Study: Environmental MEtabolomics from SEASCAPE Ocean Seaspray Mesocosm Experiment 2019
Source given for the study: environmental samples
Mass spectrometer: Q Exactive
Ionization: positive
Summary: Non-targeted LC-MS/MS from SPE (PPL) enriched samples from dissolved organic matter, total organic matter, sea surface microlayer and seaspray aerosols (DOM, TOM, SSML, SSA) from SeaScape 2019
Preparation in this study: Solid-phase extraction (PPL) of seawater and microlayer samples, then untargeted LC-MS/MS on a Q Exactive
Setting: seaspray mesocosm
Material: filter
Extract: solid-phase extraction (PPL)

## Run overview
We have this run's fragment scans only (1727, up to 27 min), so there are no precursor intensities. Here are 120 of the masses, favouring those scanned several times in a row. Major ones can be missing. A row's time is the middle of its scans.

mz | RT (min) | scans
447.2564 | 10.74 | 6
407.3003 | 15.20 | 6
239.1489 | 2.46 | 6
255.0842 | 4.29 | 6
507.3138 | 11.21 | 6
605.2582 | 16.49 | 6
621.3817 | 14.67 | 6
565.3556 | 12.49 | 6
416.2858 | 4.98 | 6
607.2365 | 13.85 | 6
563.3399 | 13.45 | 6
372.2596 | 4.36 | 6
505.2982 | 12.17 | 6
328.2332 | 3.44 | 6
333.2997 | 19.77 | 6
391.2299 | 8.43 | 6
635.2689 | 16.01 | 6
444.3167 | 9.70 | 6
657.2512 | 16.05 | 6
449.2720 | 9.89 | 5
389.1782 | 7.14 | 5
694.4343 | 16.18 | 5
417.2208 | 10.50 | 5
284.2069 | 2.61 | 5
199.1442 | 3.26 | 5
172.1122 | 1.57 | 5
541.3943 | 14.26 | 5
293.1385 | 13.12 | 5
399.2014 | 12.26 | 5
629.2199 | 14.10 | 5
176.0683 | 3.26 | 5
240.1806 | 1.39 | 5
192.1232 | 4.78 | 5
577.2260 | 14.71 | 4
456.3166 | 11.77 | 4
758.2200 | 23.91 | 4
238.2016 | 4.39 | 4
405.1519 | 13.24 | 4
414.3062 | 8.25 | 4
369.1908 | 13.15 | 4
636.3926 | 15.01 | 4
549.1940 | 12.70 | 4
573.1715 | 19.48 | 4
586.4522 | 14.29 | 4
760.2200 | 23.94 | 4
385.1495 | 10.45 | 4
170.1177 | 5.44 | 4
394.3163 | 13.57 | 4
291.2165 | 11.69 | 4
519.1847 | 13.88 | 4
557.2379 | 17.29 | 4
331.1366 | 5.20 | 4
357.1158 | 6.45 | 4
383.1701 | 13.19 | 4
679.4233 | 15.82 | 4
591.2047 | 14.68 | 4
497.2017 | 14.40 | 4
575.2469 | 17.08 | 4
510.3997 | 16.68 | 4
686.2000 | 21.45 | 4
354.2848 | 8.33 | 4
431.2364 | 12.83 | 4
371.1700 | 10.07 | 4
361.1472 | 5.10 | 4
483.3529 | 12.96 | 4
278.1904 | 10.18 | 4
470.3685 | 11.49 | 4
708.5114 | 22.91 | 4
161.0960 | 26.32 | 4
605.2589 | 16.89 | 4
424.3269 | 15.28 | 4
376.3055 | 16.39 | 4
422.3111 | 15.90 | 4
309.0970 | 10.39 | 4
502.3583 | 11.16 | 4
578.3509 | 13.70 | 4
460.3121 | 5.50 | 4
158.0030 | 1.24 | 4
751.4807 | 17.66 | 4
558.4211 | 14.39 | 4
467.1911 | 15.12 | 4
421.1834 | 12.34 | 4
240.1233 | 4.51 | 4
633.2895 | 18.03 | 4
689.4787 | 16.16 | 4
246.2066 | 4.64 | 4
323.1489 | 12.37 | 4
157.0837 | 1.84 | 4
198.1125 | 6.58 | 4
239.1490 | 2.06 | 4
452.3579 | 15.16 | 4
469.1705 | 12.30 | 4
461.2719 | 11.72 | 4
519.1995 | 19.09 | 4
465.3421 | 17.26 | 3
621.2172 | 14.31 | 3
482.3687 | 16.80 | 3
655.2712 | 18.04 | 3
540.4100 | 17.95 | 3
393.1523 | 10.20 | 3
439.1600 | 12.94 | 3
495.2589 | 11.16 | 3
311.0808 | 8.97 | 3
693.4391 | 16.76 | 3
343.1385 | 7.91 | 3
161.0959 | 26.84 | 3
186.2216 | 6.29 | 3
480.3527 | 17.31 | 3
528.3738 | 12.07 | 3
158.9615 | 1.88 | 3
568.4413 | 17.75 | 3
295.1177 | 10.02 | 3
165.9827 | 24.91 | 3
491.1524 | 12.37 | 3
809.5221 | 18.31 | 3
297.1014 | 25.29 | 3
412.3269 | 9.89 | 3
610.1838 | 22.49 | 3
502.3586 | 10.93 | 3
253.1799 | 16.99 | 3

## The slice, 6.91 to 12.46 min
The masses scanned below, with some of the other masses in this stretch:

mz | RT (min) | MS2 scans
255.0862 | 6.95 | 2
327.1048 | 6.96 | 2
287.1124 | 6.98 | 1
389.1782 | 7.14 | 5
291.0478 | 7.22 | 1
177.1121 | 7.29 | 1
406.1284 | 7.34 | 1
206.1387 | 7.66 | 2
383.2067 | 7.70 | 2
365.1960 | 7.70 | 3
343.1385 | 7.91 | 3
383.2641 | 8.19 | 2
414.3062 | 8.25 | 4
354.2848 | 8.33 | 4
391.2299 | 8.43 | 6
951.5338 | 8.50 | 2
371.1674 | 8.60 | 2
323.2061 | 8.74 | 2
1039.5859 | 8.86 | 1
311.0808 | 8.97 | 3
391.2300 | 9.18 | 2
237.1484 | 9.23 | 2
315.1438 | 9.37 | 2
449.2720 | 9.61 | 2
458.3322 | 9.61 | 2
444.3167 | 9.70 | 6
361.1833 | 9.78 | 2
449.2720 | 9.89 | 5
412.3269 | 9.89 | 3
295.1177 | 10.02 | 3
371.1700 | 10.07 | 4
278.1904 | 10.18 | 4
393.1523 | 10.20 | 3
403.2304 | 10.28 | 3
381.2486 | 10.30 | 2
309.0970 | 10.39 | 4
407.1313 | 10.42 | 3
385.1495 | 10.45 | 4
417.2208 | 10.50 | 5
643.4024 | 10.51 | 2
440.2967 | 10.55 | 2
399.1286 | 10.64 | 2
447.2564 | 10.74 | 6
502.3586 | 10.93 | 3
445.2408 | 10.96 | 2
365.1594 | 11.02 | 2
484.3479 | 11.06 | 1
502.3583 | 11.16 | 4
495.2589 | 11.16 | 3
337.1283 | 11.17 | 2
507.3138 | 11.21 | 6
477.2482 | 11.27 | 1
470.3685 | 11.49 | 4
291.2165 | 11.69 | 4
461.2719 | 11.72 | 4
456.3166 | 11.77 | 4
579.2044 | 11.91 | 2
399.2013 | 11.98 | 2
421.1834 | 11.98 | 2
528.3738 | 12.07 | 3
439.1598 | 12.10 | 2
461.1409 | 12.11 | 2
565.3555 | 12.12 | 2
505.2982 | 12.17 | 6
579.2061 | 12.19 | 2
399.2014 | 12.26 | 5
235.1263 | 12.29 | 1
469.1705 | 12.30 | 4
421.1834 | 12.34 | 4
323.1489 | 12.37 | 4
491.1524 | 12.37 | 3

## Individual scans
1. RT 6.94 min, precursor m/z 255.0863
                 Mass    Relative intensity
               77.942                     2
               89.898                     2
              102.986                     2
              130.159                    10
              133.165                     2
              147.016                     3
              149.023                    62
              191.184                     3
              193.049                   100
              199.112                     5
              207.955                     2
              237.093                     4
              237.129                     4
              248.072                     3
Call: Ion C12H15O6+, likely [M+H]+ of C12H14O6; structure open. A better scan would help confirm this. Confidence 0.85.
Ranked candidates for C12H14O6 [M+H]+: Bis(2-Hydroxyethyl) terephthalate, O=C(OCCO)c1ccc(C(=O)OCCO)cc1: 0.13 | 4-[2-(2-hydroxyethoxy)ethoxycarbonyl]benzoic acid, O=C(O)c1ccc(C(=O)OCCOCCO)cc1: 0.05 | bis(2-hydroxyethyl) benzene-1,2-dicarboxylate, O=C(OCCO)c1ccccc1C(=O)OCCO: 0.04 | bis(1-hydroxyethyl) benzene-1,2-dicarboxylate, CC(O)OC(=O)c1ccccc1C(=O)OC(C)O: 0.03 | not listed: 0.75
Peaks: 193.049 = C10H9O4+ (loss of C2H6O2) | 149.023 = C8H5O3+

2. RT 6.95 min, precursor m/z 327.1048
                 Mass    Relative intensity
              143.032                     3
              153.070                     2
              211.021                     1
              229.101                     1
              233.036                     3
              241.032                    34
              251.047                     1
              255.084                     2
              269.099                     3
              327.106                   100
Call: Ranked ion formulas (unconfirmed): C13H20NaO8+ 0.80; C19H19O3S+ 0.20. Top candidate: [M+Na]+ of C13H20O8. Assuming C13H20NaO8+: assigned product ions: 269.099 C11H18NaO6+, 255.084 C10H16NaO6+, 241.032 C8H10NaO7+, 153.070 C12H9+, 143.032 C4H8NaO4+.

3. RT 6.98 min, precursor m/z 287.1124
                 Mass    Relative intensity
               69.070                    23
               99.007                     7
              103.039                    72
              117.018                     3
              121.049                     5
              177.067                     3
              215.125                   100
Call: Low-mass fragments fit 121.049 C4H9O4+, 103.039 C4H7O3+, 99.007 C4H3O3+, 69.070 C5H9+.

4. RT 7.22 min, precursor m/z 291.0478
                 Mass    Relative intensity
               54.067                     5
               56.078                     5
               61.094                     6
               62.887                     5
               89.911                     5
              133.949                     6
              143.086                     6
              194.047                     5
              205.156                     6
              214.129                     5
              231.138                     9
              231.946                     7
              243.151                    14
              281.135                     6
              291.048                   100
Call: Composition C12H12NaO7+; not identified further. This ion alone may not settle the call.

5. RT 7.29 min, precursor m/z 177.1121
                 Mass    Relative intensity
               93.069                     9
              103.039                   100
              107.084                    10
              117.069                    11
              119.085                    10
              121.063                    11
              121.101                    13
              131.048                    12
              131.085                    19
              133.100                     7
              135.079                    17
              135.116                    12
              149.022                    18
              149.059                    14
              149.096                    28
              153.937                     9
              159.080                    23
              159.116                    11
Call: Tentative composition C8H17O4+. A better scan would help confirm this.

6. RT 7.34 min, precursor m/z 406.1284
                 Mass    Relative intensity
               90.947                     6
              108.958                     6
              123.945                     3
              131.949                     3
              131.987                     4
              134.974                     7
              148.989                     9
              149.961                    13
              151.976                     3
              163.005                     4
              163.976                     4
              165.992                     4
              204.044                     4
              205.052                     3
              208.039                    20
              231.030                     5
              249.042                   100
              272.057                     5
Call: Probably not a sample metabolite as such: iron adduct ion, FeC16H30O8+. Confidence 0.85.

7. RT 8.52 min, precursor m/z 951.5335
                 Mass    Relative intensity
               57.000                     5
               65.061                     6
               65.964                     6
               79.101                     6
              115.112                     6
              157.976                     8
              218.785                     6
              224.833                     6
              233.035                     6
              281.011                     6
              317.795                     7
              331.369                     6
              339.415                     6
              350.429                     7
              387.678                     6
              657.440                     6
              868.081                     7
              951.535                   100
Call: Tentative composition C41H84NaO22+. This ion alone may not settle the call.

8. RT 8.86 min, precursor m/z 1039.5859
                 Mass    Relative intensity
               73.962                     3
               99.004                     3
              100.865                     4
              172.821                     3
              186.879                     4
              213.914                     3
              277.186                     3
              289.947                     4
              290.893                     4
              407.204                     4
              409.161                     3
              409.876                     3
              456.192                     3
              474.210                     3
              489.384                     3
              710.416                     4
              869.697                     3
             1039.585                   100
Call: Tentative composition C45H92NaO24+. This ion alone may not settle the call.

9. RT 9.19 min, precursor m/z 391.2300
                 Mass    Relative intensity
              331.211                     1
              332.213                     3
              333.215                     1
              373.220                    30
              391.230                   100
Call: Ranked ion formulas (unconfirmed): C17H36NaO8+ 0.70; C21H29F2N4O+ 0.14. Top candidate: [M+Na]+ of C17H36O8. Precursor loses H2O to 373.220.

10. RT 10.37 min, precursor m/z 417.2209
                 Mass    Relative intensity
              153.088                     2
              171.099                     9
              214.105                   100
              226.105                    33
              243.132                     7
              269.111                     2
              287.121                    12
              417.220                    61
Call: Tentative composition C17H34N2NaO8+. Confidence 0.61.
Peaks: 417.220 = C17H34N2NaO8+ (precursor) | 287.121 = C10H20N2NaO6+ | 243.132 = C9H20N2NaO4+ | 226.105 = C9H17NNaO4+ | 214.105 = C8H17NNaO4+ | 171.099 = C7H16NaO3+

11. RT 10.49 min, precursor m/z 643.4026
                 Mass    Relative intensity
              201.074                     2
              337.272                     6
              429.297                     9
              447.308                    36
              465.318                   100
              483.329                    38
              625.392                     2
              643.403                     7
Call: Not annotated.

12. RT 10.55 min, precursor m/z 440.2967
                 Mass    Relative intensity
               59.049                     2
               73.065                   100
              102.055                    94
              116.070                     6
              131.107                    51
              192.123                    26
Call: Low-mass fragments fit 131.107 C7H15O2+, 116.070 C5H10NO2+, 102.055 C4H8NO2+, 73.065 C4H9O+.

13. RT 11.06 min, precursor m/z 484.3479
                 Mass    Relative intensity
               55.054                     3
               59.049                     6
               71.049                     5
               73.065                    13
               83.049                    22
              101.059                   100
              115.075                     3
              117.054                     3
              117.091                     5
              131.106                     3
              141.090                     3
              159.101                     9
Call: Ion C23H50NO9+, likely [M+NH4]+ of C23H46O9; structure open. Confidence 0.90.
Peaks: 159.101 = C8H15O3+ | 117.091 = C6H13O2+ | 101.059 = C5H9O2+ | 83.049 = C5H7O+ | 73.065 = C4H9O+ | 71.049 = C4H7O+ | 59.049 = C3H7O+

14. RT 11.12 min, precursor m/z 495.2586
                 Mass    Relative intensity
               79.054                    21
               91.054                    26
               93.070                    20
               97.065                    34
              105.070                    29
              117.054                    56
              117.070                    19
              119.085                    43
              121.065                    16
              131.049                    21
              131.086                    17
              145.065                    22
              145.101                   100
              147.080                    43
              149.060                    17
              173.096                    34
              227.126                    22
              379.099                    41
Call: Tentative composition C26H39O9+. Confidence 0.80.
Peaks: 173.096 = C12H13O+ | 149.060 = C9H9O2+ | 147.080 = C10H11O+ | 145.101 = C11H13+ | 145.065 = C10H9O+ | 131.086 = C10H11+ | 131.049 = C9H7O+ | 121.065 = C8H9O+ | 119.085 = C9H11+ | 117.070 = C9H9+ | 117.054 = C5H9O3+ | 105.070 = C8H9+ | 97.065 = C6H9O+ | 93.070 = C7H9+ | 91.054 = C7H7+ | 79.054 = C6H7+

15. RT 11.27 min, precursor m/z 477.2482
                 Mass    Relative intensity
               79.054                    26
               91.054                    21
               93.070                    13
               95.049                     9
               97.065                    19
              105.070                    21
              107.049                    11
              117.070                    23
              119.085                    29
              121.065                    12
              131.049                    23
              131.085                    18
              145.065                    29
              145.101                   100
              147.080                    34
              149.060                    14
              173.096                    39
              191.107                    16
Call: Tentative composition C26H37O8+. This ion alone may not settle the call. Confidence 0.79.
Peaks: 191.107 = C12H15O2+ | 173.096 = C12H13O+ | 149.060 = C9H9O2+ | 147.080 = C10H11O+ | 145.101 = C11H13+ | 145.065 = C10H9O+ | 131.085 = C10H11+ | 131.049 = C9H7O+ | 121.065 = C8H9O+ | 119.085 = C9H11+ | 117.070 = C9H9+ | 107.049 = C7H7O+ | 105.070 = C8H9+ | 97.065 = C6H9O+ | 95.049 = C6H7O+ | 93.070 = C7H9+ | 91.054 = C7H7+ | 79.054 = C6H7+

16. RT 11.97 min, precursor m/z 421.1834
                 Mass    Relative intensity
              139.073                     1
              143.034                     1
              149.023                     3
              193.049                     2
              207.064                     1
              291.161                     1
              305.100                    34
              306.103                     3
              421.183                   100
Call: Ion C20H30NaO8+, likely [M+Na]+ of C20H30O8; structure open. Confidence 0.86. Class: Benzene and substituted derivatives.
Ranked candidates for C20H30O8 [M+Na]+: bis[2-(2-ethoxyethoxy)ethyl] benzene-1,2-dicarboxylate, CCOCCOCCOC(=O)c1ccccc1C(=O)OCCOCCOCC: 0.24 | bis[2-(2-ethoxyethoxy)ethyl] benzene-1,3-dicarboxylate, CCOCCOCCOC(=O)c1cccc(C(=O)OCCOCCOCC)c1: 0.06 | bis[2-(2-ethoxyethoxy)ethyl] benzene-1,4-dicarboxylate, CCOCCOCCOC(=O)c1ccc(C(=O)OCCOCCOCC)cc1: 0.05 | bis[1-(1-ethoxyethoxy)ethyl] benzene-1,4-dicarboxylate, CCOC(C)OC(C)OC(=O)c1ccc(C(=O)OC(C)OC(C)OCC)cc1: 0.04 | CC(O)COCC(C)OC(=O)c1ccc(C(=O)OC(C)COCC(C)O)cc1: 0.04 | not listed: 0.57
Peaks: 421.183 = C20H30NaO8+ (precursor) | 305.100 = C14H18NaO6+ | 193.049 = C10H9O4+ | 149.023 = C8H5O3+

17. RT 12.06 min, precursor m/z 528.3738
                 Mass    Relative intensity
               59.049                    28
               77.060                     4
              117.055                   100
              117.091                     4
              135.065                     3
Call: Ion C25H54NO10+, likely [M+NH4]+ of C25H50O10; structure open. Confidence 0.89.
Peaks: 117.055 = C5H9O3+ | 59.049 = C3H7O+

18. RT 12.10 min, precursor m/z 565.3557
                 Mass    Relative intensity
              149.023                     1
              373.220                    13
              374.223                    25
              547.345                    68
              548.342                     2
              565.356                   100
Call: Precursor loses H2O to 547.345.

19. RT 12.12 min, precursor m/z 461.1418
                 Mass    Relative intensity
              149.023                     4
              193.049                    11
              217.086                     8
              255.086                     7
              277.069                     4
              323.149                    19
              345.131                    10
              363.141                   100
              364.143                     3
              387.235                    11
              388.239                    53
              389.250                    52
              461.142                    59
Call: Ion C21H26NaO10+, likely [M+Na]+ of C21H26O10; structure open. Confidence 0.87.
Peaks: 461.142 = C21H26NaO10+ (precursor) | 363.141 = C17H24NaO7+ (loss of C4H2O3) | 345.131 = C17H22NaO6+ | 323.149 = C17H23O6+ | 277.069 = C12H14NaO6+ | 255.086 = C12H15O6+ | 217.086 = C13H13O3+ | 193.049 = C10H9O4+

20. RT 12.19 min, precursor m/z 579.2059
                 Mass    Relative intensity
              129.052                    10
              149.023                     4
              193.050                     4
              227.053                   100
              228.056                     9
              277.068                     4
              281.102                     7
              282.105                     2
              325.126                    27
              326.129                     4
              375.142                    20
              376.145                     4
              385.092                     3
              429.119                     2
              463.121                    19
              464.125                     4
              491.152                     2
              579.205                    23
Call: Ion C26H36NaO13+, likely [M+Na]+ of C26H36O13; structure open. A better scan would help confirm this. Confidence 0.75.
Peaks: 579.205 = C26H36NaO13+ (precursor) | 463.121 = C20H24NaO11+ | 375.142 = C18H24NaO7+ | 325.126 = C14H22NaO7+ | 281.102 = C14H17O6+ | 227.053 = C8H12NaO6+ | 193.050 = C10H9O4+ | 149.023 = C8H5O3+ | 129.052 = C4H10NaO3+

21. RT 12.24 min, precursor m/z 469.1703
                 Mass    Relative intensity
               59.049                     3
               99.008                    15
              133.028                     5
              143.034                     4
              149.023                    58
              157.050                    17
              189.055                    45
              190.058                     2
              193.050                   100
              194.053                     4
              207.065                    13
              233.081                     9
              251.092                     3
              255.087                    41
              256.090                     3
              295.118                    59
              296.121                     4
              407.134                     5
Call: Ion C22H29O11+, likely [M+H]+ of C22H28O11; structure open. Confidence 0.85.
Peaks: 407.134 = C20H23O9+ (loss of C2H6O2) | 295.118 = C15H19O6+ | 255.087 = C12H15O6+ | 233.081 = C13H13O4+ | 207.065 = C11H11O4+ | 193.050 = C10H9O4+ | 189.055 = C11H9O3+ | 157.050 = C7H9O4+ | 149.023 = C8H5O3+ | 133.028 = C8H5O2+ | 99.008 = C4H3O3+

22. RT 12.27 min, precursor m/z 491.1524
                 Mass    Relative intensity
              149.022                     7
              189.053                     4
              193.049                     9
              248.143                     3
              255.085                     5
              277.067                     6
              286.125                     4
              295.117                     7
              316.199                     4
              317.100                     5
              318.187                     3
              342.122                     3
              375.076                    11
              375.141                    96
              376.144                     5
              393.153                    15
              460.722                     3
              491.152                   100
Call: Elutes with scan 21, and together they fit one molecule, C22H28O11, as [M+H]+ there and [M+Na]+ here. That would make the ion C22H28NaO11+.
Peaks: 491.152 = C22H28NaO11+ (precursor) | 375.141 = C18H24NaO7+ | 317.100 = C15H18NaO6+ | 295.117 = C15H19O6+ | 277.067 = C12H14NaO6+ | 193.049 = C10H9O4+ | 189.053 = C9H10NaO3+ | 149.022 = C8H5O3+

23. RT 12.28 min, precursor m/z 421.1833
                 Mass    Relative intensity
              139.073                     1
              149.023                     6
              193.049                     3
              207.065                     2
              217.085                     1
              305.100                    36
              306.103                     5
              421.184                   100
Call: Ion C20H30NaO8+, likely [M+Na]+ of C20H30O8; structure open. Confidence 0.86. Class: Benzene and substituted derivatives.
Ranked candidates for C20H30O8 [M+Na]+: bis[2-(2-ethoxyethoxy)ethyl] benzene-1,2-dicarboxylate, CCOCCOCCOC(=O)c1ccccc1C(=O)OCCOCCOCC: 0.24 | bis[2-(2-ethoxyethoxy)ethyl] benzene-1,3-dicarboxylate, CCOCCOCCOC(=O)c1cccc(C(=O)OCCOCCOCC)c1: 0.06 | bis[2-(2-ethoxyethoxy)ethyl] benzene-1,4-dicarboxylate, CCOCCOCCOC(=O)c1ccc(C(=O)OCCOCCOCC)cc1: 0.05 | bis[1-(1-ethoxyethoxy)ethyl] benzene-1,4-dicarboxylate, CCOC(C)OC(C)OC(=O)c1ccc(C(=O)OC(C)OC(C)OCC)cc1: 0.04 | CC(O)COCC(C)OC(=O)c1ccc(C(=O)OC(C)COCC(C)O)cc1: 0.04 | not listed: 0.57
Peaks: 421.184 = C20H30NaO8+ (precursor) | 305.100 = C14H18NaO6+ | 207.065 = C11H11O4+ | 193.049 = C10H9O4+ | 149.023 = C8H5O3+

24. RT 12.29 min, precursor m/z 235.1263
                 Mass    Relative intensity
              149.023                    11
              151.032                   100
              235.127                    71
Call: Ion C13H19N2S+, likely [M+H]+ of C13H18N2S; structure open. Confidence 0.87.
Peaks: 235.127 = C13H19N2S+ (precursor) | 151.032 = C7H7N2S+ (loss of C6H12)

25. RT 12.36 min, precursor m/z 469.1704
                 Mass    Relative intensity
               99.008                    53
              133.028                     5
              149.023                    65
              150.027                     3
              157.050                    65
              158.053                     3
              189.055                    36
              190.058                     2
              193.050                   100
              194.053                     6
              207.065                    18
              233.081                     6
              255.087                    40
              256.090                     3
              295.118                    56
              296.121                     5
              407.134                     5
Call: Ion C22H29O11+, likely [M+H]+ of C22H28O11; structure open. Confidence 0.85.
Peaks: 407.134 = C20H23O9+ (loss of C2H6O2) | 295.118 = C15H19O6+ | 255.087 = C12H15O6+ | 233.081 = C13H13O4+ | 207.065 = C11H11O4+ | 193.050 = C10H9O4+ | 189.055 = C11H9O3+ | 157.050 = C7H9O4+ | 149.023 = C8H5O3+ | 133.028 = C8H5O2+ | 99.008 = C4H3O3+

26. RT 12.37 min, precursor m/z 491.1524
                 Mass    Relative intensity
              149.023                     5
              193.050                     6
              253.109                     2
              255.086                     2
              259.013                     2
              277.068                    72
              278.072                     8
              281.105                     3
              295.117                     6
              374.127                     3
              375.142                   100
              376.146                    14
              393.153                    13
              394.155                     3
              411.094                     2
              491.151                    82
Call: Elutes with scan 21, and together they fit one molecule, C22H28O11, as [M+H]+ there and [M+Na]+ here. That would make the ion C22H28NaO11+.
Peaks: 491.151 = C22H28NaO11+ (precursor) | 375.142 = C18H24NaO7+ | 295.117 = C15H19O6+ | 277.068 = C12H14NaO6+ | 193.050 = C10H9O4+ | 149.023 = C8H5O3+

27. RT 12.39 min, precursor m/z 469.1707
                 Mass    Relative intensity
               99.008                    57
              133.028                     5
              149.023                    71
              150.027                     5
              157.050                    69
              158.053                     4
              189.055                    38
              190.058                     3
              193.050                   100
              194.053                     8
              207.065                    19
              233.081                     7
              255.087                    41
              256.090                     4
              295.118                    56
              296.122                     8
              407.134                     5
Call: Ion C22H29O11+, likely [M+H]+ of C22H28O11; structure open. Confidence 0.85.
Peaks: 407.134 = C20H23O9+ (loss of C2H6O2) | 295.118 = C15H19O6+ | 255.087 = C12H15O6+ | 233.081 = C13H13O4+ | 207.065 = C11H11O4+ | 193.050 = C10H9O4+ | 189.055 = C11H9O3+ | 157.050 = C7H9O4+ | 149.023 = C8H5O3+ | 133.028 = C8H5O2+ | 99.008 = C4H3O3+

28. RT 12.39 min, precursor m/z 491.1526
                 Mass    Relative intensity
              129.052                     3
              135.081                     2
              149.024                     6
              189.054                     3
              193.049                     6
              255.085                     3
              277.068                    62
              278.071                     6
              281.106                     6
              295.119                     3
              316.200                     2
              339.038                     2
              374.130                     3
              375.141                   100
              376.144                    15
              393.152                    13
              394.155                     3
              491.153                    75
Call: Comes out with scan 21, and the two masses fit one molecule, C22H28O11, as [M+H]+ there and [M+Na]+ here. That would make the ion C22H28NaO11+.
Peaks: 491.153 = C22H28NaO11+ (precursor) | 393.152 = C18H26NaO8+ (loss of C4H2O3) | 375.141 = C18H24NaO7+ | 277.068 = C12H14NaO6+ | 193.049 = C10H9O4+ | 149.024 = C8H5O3+

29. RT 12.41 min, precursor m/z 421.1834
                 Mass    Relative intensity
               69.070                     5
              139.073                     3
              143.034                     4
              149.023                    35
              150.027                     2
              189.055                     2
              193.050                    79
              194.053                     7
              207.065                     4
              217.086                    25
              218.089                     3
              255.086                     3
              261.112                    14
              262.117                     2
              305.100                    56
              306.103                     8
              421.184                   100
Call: Ion C20H30NaO8+, likely [M+Na]+ of C20H30O8; structure open. Confidence 0.85. Class: Benzene and substituted derivatives.
Ranked candidates for C20H30O8 [M+Na]+: bis[2-(2-ethoxyethoxy)ethyl] benzene-1,2-dicarboxylate, CCOCCOCCOC(=O)c1ccccc1C(=O)OCCOCCOCC: 0.17 | bis[2-(2-ethoxyethoxy)ethyl] benzene-1,3-dicarboxylate, CCOCCOCCOC(=O)c1cccc(C(=O)OCCOCCOCC)c1: 0.09 | bis[2-(2-ethoxyethoxy)ethyl] benzene-1,4-dicarboxylate, CCOCCOCCOC(=O)c1ccc(C(=O)OCCOCCOCC)cc1: 0.08 | bis[1-(1-ethoxyethoxy)ethyl] benzene-1,4-dicarboxylate, CCOC(C)OC(C)OC(=O)c1ccc(C(=O)OC(C)OC(C)OCC)cc1: 0.05 | bis[2,2-bis(hydroxymethyl)butyl] benzene-1,4-dicarboxylate, CCC(CO)(CO)COC(=O)c1ccc(C(=O)OCC(CC)(CO)CO)cc1: 0.04 | not listed: 0.57
Peaks: 421.184 = C20H30NaO8+ (precursor) | 305.100 = C14H18NaO6+ | 261.112 = C15H17O4+ | 217.086 = C13H13O3+ | 207.065 = C11H11O4+ | 193.050 = C10H9O4+ | 149.023 = C8H5O3+ | 143.034 = C6H7O4+ | 69.070 = C5H9+

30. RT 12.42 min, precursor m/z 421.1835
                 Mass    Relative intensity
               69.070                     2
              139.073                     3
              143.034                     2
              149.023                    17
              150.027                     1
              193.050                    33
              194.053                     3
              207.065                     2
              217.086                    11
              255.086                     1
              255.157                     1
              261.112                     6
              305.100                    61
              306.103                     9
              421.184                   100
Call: Ion C20H30NaO8+, likely [M+Na]+ of C20H30O8; structure open. Confidence 0.86. Class: Benzene and substituted derivatives.
Ranked candidates for C20H30O8 [M+Na]+: bis[2-(2-ethoxyethoxy)ethyl] benzene-1,2-dicarboxylate, CCOCCOCCOC(=O)c1ccccc1C(=O)OCCOCCOCC: 0.24 | bis[2-(2-ethoxyethoxy)ethyl] benzene-1,3-dicarboxylate, CCOCCOCCOC(=O)c1cccc(C(=O)OCCOCCOCC)c1: 0.06 | bis[2-(2-ethoxyethoxy)ethyl] benzene-1,4-dicarboxylate, CCOCCOCCOC(=O)c1ccc(C(=O)OCCOCCOCC)cc1: 0.05 | bis[1-(1-ethoxyethoxy)ethyl] benzene-1,4-dicarboxylate, CCOC(C)OC(C)OC(=O)c1ccc(C(=O)OC(C)OC(C)OCC)cc1: 0.04 | CC(O)COCC(C)OC(=O)c1ccc(C(=O)OC(C)COCC(C)O)cc1: 0.04 | not listed: 0.57
Peaks: 421.184 = C20H30NaO8+ (precursor) | 305.100 = C14H18NaO6+ | 261.112 = C15H17O4+ | 217.086 = C13H13O3+ | 193.050 = C10H9O4+ | 149.023 = C8H5O3+ | 139.073 = C6H12NaO2+

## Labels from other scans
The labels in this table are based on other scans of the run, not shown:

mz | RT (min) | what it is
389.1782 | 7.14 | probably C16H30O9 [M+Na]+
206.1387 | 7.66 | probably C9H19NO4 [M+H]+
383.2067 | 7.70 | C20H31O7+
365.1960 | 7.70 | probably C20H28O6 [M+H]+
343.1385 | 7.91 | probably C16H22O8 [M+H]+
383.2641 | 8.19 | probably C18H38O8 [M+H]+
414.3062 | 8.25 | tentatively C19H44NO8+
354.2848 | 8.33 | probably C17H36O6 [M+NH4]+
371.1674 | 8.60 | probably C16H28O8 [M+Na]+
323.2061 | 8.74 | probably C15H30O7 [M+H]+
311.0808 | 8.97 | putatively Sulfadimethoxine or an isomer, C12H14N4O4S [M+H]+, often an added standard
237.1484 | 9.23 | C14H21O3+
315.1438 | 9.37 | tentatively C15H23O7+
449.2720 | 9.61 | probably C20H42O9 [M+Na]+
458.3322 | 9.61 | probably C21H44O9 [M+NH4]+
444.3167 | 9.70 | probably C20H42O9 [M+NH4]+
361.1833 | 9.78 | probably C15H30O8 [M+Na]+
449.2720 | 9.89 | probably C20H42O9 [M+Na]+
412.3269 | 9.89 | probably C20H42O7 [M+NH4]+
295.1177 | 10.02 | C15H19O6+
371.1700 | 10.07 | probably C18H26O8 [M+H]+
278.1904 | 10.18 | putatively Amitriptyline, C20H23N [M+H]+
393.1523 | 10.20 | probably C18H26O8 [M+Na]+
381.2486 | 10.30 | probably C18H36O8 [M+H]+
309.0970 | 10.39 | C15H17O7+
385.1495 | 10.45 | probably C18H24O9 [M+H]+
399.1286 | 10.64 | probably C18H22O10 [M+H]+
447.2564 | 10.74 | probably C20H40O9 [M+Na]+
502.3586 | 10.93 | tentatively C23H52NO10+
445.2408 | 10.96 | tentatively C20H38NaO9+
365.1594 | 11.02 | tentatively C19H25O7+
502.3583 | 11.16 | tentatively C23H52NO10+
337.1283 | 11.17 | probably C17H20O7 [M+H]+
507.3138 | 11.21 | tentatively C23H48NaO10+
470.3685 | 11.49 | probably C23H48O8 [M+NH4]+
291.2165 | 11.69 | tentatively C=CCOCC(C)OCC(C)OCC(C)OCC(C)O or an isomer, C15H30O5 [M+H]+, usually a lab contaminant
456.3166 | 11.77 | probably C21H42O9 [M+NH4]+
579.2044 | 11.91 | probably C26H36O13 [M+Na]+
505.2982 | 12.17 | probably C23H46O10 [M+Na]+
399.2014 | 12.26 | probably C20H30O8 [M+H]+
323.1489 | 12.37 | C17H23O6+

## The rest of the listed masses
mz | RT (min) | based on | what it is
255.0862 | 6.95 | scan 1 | probably C12H14O6 [M+H]+
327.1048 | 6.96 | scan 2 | unknown
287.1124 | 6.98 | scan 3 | unknown
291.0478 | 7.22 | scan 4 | probably C12H12NaO7+
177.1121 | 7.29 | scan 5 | tentatively C8H17O4+
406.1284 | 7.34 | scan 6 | probably an iron adduct ion
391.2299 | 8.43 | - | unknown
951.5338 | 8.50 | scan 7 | tentatively C41H84NaO22+
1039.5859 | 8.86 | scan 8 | tentatively C45H92NaO24+
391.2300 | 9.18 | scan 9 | unknown
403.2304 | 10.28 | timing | probably [M+Na]+ of the molecule that gives 381.2486 (C18H36O8)
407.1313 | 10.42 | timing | probably [M+Na]+ of the molecule that gives 385.1495 (C18H24O9)
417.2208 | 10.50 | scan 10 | tentatively C17H34N2NaO8+
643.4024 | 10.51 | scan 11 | unknown
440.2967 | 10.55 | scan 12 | unknown
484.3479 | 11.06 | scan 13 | probably C23H46O9 [M+NH4]+
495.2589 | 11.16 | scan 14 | tentatively C26H39O9+
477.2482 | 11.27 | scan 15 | tentatively C26H37O8+
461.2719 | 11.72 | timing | probably [M+Na]+ of the molecule that gives 456.3166 (C21H42O9)
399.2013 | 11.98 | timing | probably [M+H]+ of the molecule that gives 421.1834 (C20H30O8)
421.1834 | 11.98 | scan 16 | probably C20H30O8 [M+Na]+
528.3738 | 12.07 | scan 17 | probably C25H50O10 [M+NH4]+
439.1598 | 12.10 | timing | probably [M+H]+ of the molecule that gives 461.1409 (C21H26O10)
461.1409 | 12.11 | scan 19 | probably C21H26O10 [M+Na]+
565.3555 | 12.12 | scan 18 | unknown
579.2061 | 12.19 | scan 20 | probably C26H36O13 [M+Na]+
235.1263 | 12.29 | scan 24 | probably C13H18N2S [M+H]+
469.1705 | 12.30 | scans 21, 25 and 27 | probably C22H28O11 [M+H]+
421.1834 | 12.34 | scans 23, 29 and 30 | probably C20H30O8 [M+Na]+
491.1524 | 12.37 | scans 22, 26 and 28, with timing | probably [M+Na]+ of the molecule that gives 469.1705 (C22H28O11)

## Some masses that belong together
- At 10.30 min, 2 masses probably come from one molecule, C18H36O8: 381.2486 [M+H]+ and 403.2304 [M+Na]+.
- At 10.45 min, 2 masses probably come from one molecule, C18H24O9: 385.1495 [M+H]+ and 407.1313 [M+Na]+.
- At 11.77 min, 2 masses probably come from one molecule, C21H42O9: 456.3166 [M+NH4]+ and 461.2719 [M+Na]+.
- At 11.98 min, 2 masses probably come from one molecule, C20H30O8: 421.1834 [M+Na]+ and 399.2013 [M+H]+.
- At 12.11 min, 2 masses probably come from one molecule, C21H26O10: 461.1409 [M+Na]+ and 439.1598 [M+H]+.
- At 12.30 min, 2 masses probably come from one molecule, C22H28O11: 469.1705 [M+H]+ and 491.1524 [M+Na]+.